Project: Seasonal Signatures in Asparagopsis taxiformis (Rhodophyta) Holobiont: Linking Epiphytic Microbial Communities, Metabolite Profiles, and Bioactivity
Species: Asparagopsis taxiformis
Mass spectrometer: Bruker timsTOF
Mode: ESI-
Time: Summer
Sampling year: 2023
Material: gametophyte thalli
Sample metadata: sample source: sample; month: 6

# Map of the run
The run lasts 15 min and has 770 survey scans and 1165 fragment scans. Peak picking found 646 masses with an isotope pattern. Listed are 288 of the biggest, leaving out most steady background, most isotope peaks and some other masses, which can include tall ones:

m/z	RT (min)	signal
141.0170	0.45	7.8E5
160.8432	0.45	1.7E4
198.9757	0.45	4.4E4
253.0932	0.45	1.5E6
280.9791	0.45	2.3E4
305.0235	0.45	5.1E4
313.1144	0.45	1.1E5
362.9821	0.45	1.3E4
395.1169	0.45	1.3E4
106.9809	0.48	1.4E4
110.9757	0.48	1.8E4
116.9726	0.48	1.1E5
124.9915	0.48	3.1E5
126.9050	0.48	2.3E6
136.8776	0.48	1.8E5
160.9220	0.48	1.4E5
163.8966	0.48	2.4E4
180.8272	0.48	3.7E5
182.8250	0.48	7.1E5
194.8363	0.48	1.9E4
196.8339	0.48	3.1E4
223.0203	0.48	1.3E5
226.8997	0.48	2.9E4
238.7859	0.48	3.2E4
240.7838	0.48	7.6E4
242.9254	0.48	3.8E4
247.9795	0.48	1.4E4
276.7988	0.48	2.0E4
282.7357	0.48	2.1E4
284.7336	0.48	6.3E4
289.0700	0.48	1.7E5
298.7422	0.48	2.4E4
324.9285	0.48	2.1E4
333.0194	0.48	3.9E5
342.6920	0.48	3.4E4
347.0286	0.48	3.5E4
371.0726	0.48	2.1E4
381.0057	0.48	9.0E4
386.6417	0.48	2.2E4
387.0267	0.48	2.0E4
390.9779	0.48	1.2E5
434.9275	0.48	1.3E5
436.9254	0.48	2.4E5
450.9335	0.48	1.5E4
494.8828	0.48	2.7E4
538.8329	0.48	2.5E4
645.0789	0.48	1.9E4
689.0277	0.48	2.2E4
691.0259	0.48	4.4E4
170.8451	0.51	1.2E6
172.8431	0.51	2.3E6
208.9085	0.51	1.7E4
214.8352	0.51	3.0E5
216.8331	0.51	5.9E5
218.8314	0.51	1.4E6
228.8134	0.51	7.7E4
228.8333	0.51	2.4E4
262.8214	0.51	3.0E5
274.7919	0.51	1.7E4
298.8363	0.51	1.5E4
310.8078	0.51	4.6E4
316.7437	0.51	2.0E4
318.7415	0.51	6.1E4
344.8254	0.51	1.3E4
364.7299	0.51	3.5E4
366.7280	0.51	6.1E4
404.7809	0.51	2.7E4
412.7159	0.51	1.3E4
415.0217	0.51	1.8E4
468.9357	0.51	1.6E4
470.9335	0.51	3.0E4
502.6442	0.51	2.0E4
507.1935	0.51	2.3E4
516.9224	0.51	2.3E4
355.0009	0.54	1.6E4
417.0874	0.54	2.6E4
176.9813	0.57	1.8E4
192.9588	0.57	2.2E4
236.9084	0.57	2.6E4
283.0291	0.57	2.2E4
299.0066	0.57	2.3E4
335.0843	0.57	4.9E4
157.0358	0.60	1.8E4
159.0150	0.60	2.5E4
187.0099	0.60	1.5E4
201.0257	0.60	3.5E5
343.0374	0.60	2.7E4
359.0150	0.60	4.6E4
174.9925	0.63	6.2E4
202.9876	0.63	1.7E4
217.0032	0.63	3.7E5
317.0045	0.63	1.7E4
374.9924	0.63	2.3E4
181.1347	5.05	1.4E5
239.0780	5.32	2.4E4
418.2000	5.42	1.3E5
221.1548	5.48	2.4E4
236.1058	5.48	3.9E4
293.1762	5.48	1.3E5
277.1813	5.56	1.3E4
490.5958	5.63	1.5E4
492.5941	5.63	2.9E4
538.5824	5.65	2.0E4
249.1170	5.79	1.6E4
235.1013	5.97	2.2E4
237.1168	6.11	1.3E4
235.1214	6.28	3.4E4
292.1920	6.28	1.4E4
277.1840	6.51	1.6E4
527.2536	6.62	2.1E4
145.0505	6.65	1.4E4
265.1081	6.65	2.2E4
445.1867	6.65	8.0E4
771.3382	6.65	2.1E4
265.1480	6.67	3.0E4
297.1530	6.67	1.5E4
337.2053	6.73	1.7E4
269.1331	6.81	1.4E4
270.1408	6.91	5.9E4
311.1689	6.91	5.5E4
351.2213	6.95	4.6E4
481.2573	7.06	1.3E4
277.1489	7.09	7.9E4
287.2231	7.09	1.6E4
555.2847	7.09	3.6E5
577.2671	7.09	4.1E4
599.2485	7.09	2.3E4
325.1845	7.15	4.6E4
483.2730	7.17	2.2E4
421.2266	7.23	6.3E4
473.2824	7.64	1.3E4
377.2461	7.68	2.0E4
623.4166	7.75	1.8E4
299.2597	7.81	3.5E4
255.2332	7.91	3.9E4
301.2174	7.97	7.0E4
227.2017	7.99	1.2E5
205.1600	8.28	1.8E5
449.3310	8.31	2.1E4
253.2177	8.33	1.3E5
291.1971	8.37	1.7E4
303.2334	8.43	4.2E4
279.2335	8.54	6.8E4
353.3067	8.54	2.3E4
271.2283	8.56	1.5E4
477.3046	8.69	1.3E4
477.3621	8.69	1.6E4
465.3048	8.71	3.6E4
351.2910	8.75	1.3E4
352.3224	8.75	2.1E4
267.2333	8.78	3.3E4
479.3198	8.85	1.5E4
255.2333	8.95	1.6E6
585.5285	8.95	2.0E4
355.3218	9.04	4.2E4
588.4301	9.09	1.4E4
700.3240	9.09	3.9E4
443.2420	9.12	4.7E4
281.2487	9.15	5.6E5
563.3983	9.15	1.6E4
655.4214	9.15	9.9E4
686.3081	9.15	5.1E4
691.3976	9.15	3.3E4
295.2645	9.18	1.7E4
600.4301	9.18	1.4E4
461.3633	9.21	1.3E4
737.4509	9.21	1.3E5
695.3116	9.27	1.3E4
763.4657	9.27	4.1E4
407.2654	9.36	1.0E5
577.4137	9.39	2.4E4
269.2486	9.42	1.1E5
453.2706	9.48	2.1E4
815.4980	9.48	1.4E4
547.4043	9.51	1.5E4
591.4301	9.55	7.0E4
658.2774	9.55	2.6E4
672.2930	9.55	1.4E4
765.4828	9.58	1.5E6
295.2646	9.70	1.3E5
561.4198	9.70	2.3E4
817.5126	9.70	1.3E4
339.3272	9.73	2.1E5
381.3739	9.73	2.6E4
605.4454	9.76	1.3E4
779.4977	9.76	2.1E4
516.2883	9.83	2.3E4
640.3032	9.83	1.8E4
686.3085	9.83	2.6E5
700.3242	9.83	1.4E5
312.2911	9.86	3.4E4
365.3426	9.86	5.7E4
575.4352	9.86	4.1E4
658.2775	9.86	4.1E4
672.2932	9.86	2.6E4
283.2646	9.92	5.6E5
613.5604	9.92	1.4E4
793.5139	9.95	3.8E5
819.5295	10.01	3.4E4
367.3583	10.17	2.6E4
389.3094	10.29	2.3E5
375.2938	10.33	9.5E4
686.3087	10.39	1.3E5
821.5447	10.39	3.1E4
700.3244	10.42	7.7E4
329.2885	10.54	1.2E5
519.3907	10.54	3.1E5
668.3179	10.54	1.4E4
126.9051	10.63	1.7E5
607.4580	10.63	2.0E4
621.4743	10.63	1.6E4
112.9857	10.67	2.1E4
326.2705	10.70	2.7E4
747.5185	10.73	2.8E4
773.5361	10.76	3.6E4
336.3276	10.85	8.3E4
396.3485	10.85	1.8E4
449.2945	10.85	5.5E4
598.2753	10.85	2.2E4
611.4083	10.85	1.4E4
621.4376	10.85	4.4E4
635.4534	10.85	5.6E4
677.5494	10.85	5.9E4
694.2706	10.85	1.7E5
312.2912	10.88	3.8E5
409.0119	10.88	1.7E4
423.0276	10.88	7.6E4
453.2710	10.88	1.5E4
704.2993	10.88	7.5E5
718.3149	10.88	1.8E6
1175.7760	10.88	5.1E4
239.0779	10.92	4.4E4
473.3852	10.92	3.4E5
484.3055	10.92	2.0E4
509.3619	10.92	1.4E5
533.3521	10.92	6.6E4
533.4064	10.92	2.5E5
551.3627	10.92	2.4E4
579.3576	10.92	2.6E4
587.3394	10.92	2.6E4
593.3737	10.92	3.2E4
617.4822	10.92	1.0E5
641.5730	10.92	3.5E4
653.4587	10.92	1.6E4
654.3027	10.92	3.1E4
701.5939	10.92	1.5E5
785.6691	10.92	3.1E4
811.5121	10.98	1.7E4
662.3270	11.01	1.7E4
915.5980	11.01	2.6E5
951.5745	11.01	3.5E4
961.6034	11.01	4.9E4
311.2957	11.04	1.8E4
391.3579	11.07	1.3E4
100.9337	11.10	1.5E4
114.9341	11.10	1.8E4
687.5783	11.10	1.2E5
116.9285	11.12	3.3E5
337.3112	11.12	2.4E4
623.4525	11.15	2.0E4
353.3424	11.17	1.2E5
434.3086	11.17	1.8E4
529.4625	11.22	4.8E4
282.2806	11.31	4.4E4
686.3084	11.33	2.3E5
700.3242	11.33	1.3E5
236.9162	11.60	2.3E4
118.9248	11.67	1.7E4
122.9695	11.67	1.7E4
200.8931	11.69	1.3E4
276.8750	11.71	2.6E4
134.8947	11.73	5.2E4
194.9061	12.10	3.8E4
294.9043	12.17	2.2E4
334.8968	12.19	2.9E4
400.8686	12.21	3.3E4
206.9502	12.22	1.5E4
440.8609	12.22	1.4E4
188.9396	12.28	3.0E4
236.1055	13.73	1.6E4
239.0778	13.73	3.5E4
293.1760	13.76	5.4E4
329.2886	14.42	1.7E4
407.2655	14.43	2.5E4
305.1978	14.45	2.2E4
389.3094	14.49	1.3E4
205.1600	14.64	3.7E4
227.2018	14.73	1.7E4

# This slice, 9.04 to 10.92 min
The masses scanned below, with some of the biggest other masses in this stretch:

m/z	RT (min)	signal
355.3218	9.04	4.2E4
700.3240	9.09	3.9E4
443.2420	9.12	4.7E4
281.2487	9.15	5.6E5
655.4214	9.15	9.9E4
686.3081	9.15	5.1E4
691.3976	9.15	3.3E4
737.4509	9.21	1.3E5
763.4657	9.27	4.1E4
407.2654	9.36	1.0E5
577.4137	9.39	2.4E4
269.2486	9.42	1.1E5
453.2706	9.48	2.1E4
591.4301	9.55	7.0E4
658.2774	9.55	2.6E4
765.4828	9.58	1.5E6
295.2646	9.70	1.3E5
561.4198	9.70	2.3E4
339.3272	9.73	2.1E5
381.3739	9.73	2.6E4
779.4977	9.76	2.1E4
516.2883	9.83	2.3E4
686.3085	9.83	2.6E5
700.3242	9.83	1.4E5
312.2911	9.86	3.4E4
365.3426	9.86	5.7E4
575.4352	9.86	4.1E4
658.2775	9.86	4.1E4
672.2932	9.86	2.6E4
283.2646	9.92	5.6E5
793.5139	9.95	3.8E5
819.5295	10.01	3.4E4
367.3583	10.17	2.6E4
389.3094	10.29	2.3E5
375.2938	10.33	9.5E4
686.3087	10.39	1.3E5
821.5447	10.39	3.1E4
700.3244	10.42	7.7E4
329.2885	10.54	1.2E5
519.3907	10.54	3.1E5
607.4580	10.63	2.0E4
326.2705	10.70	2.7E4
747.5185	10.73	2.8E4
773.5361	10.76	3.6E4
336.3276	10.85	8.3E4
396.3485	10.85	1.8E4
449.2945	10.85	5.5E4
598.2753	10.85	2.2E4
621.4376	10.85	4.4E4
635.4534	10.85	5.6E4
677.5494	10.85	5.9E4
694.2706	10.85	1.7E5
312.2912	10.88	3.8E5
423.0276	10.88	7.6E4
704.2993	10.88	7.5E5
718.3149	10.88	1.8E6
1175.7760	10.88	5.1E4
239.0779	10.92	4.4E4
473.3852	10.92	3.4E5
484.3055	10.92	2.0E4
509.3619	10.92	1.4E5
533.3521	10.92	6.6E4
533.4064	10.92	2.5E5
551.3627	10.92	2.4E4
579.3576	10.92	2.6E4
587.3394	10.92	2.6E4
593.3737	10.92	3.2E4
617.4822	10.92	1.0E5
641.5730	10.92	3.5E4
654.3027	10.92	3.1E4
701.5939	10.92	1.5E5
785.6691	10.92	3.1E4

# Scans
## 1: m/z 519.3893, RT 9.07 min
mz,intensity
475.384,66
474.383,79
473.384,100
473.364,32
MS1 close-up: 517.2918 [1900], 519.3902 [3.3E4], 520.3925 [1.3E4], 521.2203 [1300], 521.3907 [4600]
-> Composition C28H55O8-; not identified further. A better scan would help confirm this. Some main peaks are unassigned, so the spectrum may be mixed.

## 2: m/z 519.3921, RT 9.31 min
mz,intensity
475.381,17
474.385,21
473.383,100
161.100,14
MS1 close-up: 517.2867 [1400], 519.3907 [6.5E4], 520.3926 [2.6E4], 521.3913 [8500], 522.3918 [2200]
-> Composition C28H55O8-; not identified further. A better scan would help confirm this.
Assigned peaks: 473.383 C27H53O6- loss of CH2O2

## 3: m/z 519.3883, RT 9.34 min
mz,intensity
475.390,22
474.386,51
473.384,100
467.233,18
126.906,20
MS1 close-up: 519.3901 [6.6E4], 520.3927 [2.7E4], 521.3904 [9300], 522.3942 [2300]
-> Composition C28H55O8-; not identified further. A better scan would help confirm this. Some main peaks are unassigned, so the spectrum may be mixed.

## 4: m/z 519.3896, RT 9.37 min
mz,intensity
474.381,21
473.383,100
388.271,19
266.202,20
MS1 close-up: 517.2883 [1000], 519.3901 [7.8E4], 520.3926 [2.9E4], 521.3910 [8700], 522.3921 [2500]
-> Composition C28H55O8-; not identified further. A better scan would help confirm this.
Assigned peaks: 473.383 C27H53O6- loss of CH2O2

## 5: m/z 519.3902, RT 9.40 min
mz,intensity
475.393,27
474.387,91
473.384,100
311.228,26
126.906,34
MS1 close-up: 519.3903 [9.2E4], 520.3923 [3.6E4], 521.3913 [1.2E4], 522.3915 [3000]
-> Ion formula probably C28H55O8-. A better scan would help confirm this. Some main peaks are unassigned, so the spectrum may be mixed.

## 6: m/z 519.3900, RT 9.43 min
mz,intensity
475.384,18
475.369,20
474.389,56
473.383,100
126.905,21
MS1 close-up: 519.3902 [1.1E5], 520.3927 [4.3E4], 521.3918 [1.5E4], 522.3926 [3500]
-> Composition C28H55O8-; not identified further. A better scan would help confirm this.

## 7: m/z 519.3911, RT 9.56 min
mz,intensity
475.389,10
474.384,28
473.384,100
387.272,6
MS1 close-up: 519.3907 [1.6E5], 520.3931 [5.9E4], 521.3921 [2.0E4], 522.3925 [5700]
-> Composition C28H55O8-; not identified further. A better scan would help confirm this.
Assigned peaks: 473.384 C27H53O6- loss of CH2O2

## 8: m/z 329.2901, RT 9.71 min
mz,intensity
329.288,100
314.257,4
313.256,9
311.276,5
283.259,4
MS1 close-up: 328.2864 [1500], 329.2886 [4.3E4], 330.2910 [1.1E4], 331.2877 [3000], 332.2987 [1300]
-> Ion formula probably C19H38NO3-. The selected precursor is its M+1 isotope peak.

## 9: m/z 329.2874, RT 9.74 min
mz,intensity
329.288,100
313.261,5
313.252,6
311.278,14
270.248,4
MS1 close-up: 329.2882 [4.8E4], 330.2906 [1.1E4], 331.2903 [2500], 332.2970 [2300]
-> Ion formula probably C20H41OS-. A better scan would help confirm this.

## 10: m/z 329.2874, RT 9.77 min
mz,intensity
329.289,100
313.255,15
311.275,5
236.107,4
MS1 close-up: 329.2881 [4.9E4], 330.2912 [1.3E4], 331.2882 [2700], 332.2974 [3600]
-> Ion formula probably C20H41OS-. A better scan would help confirm this.

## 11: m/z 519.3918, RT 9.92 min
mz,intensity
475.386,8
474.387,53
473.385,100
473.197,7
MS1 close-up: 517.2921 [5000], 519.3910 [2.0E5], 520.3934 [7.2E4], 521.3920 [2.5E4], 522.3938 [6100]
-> Ion formula probably C28H55O8-. A better scan would help confirm this.
Assigned peaks: 473.385 C27H53O6- loss of CH2O2

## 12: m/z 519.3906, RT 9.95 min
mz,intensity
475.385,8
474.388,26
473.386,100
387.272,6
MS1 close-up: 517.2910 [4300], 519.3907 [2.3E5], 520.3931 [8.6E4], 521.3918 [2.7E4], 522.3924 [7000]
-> Ion formula probably C28H55O8-. A better scan would help confirm this.
Assigned peaks: 473.386 C27H53O6- loss of CH2O2

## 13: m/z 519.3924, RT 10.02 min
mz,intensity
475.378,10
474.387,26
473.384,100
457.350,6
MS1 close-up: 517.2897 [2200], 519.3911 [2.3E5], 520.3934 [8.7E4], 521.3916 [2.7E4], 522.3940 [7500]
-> Composition C28H55O8-; not identified further. A better scan would help confirm this.
Assigned peaks: 473.384 C27H53O6- loss of CH2O2

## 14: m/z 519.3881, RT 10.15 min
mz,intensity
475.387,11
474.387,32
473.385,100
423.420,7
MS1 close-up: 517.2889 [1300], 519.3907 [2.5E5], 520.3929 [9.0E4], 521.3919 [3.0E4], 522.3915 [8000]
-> Composition C28H55O8-; not identified further. A better scan would help confirm this.
Assigned peaks: 473.385 C27H53O6- loss of CH2O2

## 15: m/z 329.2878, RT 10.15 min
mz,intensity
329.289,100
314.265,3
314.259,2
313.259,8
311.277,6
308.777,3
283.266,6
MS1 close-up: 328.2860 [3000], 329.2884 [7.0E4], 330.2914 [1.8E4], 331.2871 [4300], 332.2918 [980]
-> Ion formula probably C20H41OS-. A better scan would help confirm this.

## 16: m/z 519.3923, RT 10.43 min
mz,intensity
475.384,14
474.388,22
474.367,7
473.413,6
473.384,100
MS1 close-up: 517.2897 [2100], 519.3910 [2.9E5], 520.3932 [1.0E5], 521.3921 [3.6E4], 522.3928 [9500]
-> Composition C28H55O8-; not identified further. A better scan would help confirm this.
Assigned peaks: 473.384 C27H53O6- loss of CH2O2

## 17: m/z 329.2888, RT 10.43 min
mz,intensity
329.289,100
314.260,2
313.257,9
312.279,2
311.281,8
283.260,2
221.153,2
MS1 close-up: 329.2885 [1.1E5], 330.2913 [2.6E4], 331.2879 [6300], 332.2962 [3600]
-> Ion formula probably C20H41OS-. A better scan would help confirm this.

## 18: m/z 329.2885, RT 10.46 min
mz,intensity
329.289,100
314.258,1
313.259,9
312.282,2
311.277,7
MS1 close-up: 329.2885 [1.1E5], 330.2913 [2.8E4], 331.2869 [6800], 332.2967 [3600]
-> Ion formula probably C20H41OS-. A better scan would help confirm this.

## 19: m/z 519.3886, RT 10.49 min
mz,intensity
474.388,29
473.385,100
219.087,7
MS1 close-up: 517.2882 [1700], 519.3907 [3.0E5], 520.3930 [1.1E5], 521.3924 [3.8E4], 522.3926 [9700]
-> Composition C28H55O8-; not identified further. A better scan would help confirm this.
Assigned peaks: 473.385 C27H53O6- loss of CH2O2

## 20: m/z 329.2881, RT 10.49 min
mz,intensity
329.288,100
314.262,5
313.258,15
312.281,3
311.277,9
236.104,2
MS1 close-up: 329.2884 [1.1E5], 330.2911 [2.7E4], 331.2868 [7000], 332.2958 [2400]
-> Ion formula probably C20H41OS-. A better scan would help confirm this.
Assigned peaks: 311.277 C20H39S- loss of H2O; 313.258 C19H37OS- loss of CH4; 329.288 C20H41OS- (precursor)

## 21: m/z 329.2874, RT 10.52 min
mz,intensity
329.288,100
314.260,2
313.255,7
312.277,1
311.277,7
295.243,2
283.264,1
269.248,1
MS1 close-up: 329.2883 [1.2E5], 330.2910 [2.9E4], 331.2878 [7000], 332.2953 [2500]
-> Ion formula probably C20H41OS-. A better scan would help confirm this.

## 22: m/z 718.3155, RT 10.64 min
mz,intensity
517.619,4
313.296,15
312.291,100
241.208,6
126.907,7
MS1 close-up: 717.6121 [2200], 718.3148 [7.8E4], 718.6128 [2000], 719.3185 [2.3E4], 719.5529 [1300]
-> Formula only (level 4): C37H43F2N7O6, [M-H]-.
Assigned peaks: 241.208 C14H26FN2-

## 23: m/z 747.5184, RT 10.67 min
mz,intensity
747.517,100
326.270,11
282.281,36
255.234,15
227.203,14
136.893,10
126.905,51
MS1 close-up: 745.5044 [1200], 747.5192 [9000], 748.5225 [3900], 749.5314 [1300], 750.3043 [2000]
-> Composition C40H76O10P-; not identified further. A better scan would help confirm this.

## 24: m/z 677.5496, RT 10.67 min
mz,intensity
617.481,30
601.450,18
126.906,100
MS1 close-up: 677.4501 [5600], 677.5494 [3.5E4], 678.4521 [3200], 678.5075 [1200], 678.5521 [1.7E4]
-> Reads as inorganic or metal-containing ion. A better scan would help confirm this.

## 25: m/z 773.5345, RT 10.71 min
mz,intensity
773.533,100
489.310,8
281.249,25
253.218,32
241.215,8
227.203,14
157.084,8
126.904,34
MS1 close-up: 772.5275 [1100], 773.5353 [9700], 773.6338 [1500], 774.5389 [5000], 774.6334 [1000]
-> Composition C42H78O10P-; not identified further. A better scan would help confirm this.

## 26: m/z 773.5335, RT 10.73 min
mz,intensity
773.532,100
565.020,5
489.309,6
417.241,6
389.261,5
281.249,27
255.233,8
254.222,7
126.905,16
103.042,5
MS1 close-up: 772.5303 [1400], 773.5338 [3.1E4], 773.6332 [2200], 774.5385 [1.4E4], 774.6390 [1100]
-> Ion formula probably C42H78O10P-.
Assigned peaks: 255.233 C16H31O2-; 281.249 C18H33O2-; 417.241 C21H38O6P-; 773.532 C42H78O10P- (precursor)

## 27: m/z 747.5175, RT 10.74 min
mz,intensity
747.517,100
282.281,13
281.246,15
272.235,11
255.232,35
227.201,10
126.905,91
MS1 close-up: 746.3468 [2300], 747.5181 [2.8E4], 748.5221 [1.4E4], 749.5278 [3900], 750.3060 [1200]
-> Composition C40H76O10P-; not identified further. A better scan would help confirm this.

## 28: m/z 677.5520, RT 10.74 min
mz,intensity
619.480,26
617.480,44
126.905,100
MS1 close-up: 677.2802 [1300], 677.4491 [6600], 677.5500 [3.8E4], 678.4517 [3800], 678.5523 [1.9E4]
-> Reads as inorganic or metal-containing ion. A better scan would help confirm this.

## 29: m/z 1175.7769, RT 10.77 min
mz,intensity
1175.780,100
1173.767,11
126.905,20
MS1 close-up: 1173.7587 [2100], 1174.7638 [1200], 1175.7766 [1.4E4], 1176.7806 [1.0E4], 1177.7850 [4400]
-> Ion formula probably C66H112O15P-. A better scan would help confirm this.

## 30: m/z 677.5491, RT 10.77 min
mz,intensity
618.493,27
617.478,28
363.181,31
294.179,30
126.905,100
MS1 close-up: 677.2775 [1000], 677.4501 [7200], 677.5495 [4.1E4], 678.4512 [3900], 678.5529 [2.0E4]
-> Reads as inorganic or metal-containing ion. A better scan would help confirm this.

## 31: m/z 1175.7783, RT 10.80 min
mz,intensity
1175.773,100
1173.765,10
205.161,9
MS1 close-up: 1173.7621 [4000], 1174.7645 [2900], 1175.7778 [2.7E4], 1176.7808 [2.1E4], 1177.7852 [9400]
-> Ion formula probably C66H112O15P-. A better scan would help confirm this.

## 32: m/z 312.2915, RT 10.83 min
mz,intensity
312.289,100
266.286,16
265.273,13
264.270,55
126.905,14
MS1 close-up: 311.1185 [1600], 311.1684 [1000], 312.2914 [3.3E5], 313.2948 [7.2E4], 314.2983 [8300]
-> Ion formula probably C19H38NO2-.
Assigned peaks: 264.270 C18H34N- loss of CH4O2; 266.286 C18H36N- loss of CH2O2; 312.289 C19H38NO2- (precursor)

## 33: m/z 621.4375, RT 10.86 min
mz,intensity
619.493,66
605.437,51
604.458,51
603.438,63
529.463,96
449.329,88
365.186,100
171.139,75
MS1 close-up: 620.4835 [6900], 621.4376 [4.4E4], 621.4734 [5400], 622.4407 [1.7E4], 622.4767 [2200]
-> Ion formula probably C36H61O8-.

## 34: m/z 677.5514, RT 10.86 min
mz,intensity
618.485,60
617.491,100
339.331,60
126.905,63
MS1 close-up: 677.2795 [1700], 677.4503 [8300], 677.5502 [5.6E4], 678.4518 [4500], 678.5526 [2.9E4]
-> Reads as inorganic or metal-containing ion. A better scan would help confirm this.

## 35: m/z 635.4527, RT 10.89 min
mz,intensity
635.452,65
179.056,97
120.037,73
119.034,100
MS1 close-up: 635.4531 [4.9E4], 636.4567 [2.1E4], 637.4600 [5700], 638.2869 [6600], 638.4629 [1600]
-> Composition C37H63O8-; not identified further. A better scan would help confirm this.
Assigned peaks: 119.034 C4H7O4-; 179.056 C6H11O6-; 635.452 C37H63O8- (precursor)

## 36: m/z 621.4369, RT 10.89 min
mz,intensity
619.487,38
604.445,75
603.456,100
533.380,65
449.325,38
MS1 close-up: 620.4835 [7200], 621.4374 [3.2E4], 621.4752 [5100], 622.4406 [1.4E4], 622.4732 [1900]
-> Appears at about the same time as scan 35, and together they fit one molecule, C35H60O6, as [M+CH3COO]- there and [M+HCOO]- here. The ion is then C36H61O8-.

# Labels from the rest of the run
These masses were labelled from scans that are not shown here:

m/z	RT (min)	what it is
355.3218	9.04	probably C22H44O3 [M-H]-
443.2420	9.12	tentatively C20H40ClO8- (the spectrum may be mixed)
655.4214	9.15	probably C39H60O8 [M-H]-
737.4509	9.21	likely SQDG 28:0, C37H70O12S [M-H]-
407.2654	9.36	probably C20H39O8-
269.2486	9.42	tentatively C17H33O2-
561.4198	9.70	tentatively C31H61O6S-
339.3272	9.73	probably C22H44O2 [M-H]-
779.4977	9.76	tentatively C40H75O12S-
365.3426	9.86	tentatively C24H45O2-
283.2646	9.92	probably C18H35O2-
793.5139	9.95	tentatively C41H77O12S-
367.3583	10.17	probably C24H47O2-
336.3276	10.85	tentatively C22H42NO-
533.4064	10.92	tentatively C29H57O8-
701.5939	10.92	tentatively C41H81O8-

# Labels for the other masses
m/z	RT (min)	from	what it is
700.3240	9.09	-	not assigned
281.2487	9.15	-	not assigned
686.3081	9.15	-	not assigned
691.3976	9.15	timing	probably [M+Cl]- of the molecule that gives 655.4214 (C39H60O8)
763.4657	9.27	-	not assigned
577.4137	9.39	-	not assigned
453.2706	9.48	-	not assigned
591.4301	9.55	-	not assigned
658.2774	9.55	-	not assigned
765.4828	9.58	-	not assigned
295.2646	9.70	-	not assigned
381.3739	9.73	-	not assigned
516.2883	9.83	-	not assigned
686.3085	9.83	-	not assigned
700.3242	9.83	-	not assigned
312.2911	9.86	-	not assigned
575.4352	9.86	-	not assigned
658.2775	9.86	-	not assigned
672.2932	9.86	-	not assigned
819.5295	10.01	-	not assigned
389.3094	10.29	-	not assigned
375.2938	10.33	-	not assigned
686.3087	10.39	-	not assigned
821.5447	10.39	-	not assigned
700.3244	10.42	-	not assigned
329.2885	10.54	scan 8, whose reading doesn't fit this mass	not assigned
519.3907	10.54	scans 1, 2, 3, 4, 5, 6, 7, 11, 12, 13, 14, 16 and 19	probably C28H55O8- (the spectrum may be mixed)
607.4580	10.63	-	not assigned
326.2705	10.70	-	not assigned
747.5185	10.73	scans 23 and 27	probably C40H76O10P-
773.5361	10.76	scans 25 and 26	probably C42H78O10P-
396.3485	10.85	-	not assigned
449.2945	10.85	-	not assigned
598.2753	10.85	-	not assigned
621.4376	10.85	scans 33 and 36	tentatively C36H61O8-
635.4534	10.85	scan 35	probably C37H63O8-
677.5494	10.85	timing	probably [M+Cl]- of the molecule that gives 701.5939 (tentatively C39H78O6)
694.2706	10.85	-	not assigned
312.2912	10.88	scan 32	tentatively C19H38NO2-
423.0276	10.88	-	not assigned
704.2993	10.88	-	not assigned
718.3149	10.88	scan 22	probably C37H43F2N7O6 [M-H]-
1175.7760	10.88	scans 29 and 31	tentatively C66H112O15P-
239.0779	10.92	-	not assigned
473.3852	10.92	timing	probably [M-H]- of the molecule that gives 533.4064 (tentatively C27H54O6)
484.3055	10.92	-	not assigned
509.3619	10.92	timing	probably [M+Cl]- of the molecule that gives 533.4064 (tentatively C27H54O6)
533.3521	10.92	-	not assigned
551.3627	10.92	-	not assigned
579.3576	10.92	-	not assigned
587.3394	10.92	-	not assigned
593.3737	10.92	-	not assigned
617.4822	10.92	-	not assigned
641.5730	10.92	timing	probably [M-H]- of the molecule that gives 701.5939 (tentatively C39H78O6)
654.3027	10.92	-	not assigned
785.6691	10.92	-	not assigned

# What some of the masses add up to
- At 9.15 min, 2 masses probably come from one molecule, C39H60O8: 655.4214 [M-H]- and 691.3976 [M+Cl]-.
- At 10.92 min, 3 masses probably come from one molecule, C27H54O6: 533.4064 [M+CH3COO]-, 473.3852 [M-H]- and 509.3619 [M+Cl]-.
- At 10.92 min, 3 masses probably come from one molecule, C39H78O6: 701.5939 [M+CH3COO]-, 641.5730 [M-H]- and 677.5494 [M+Cl]-.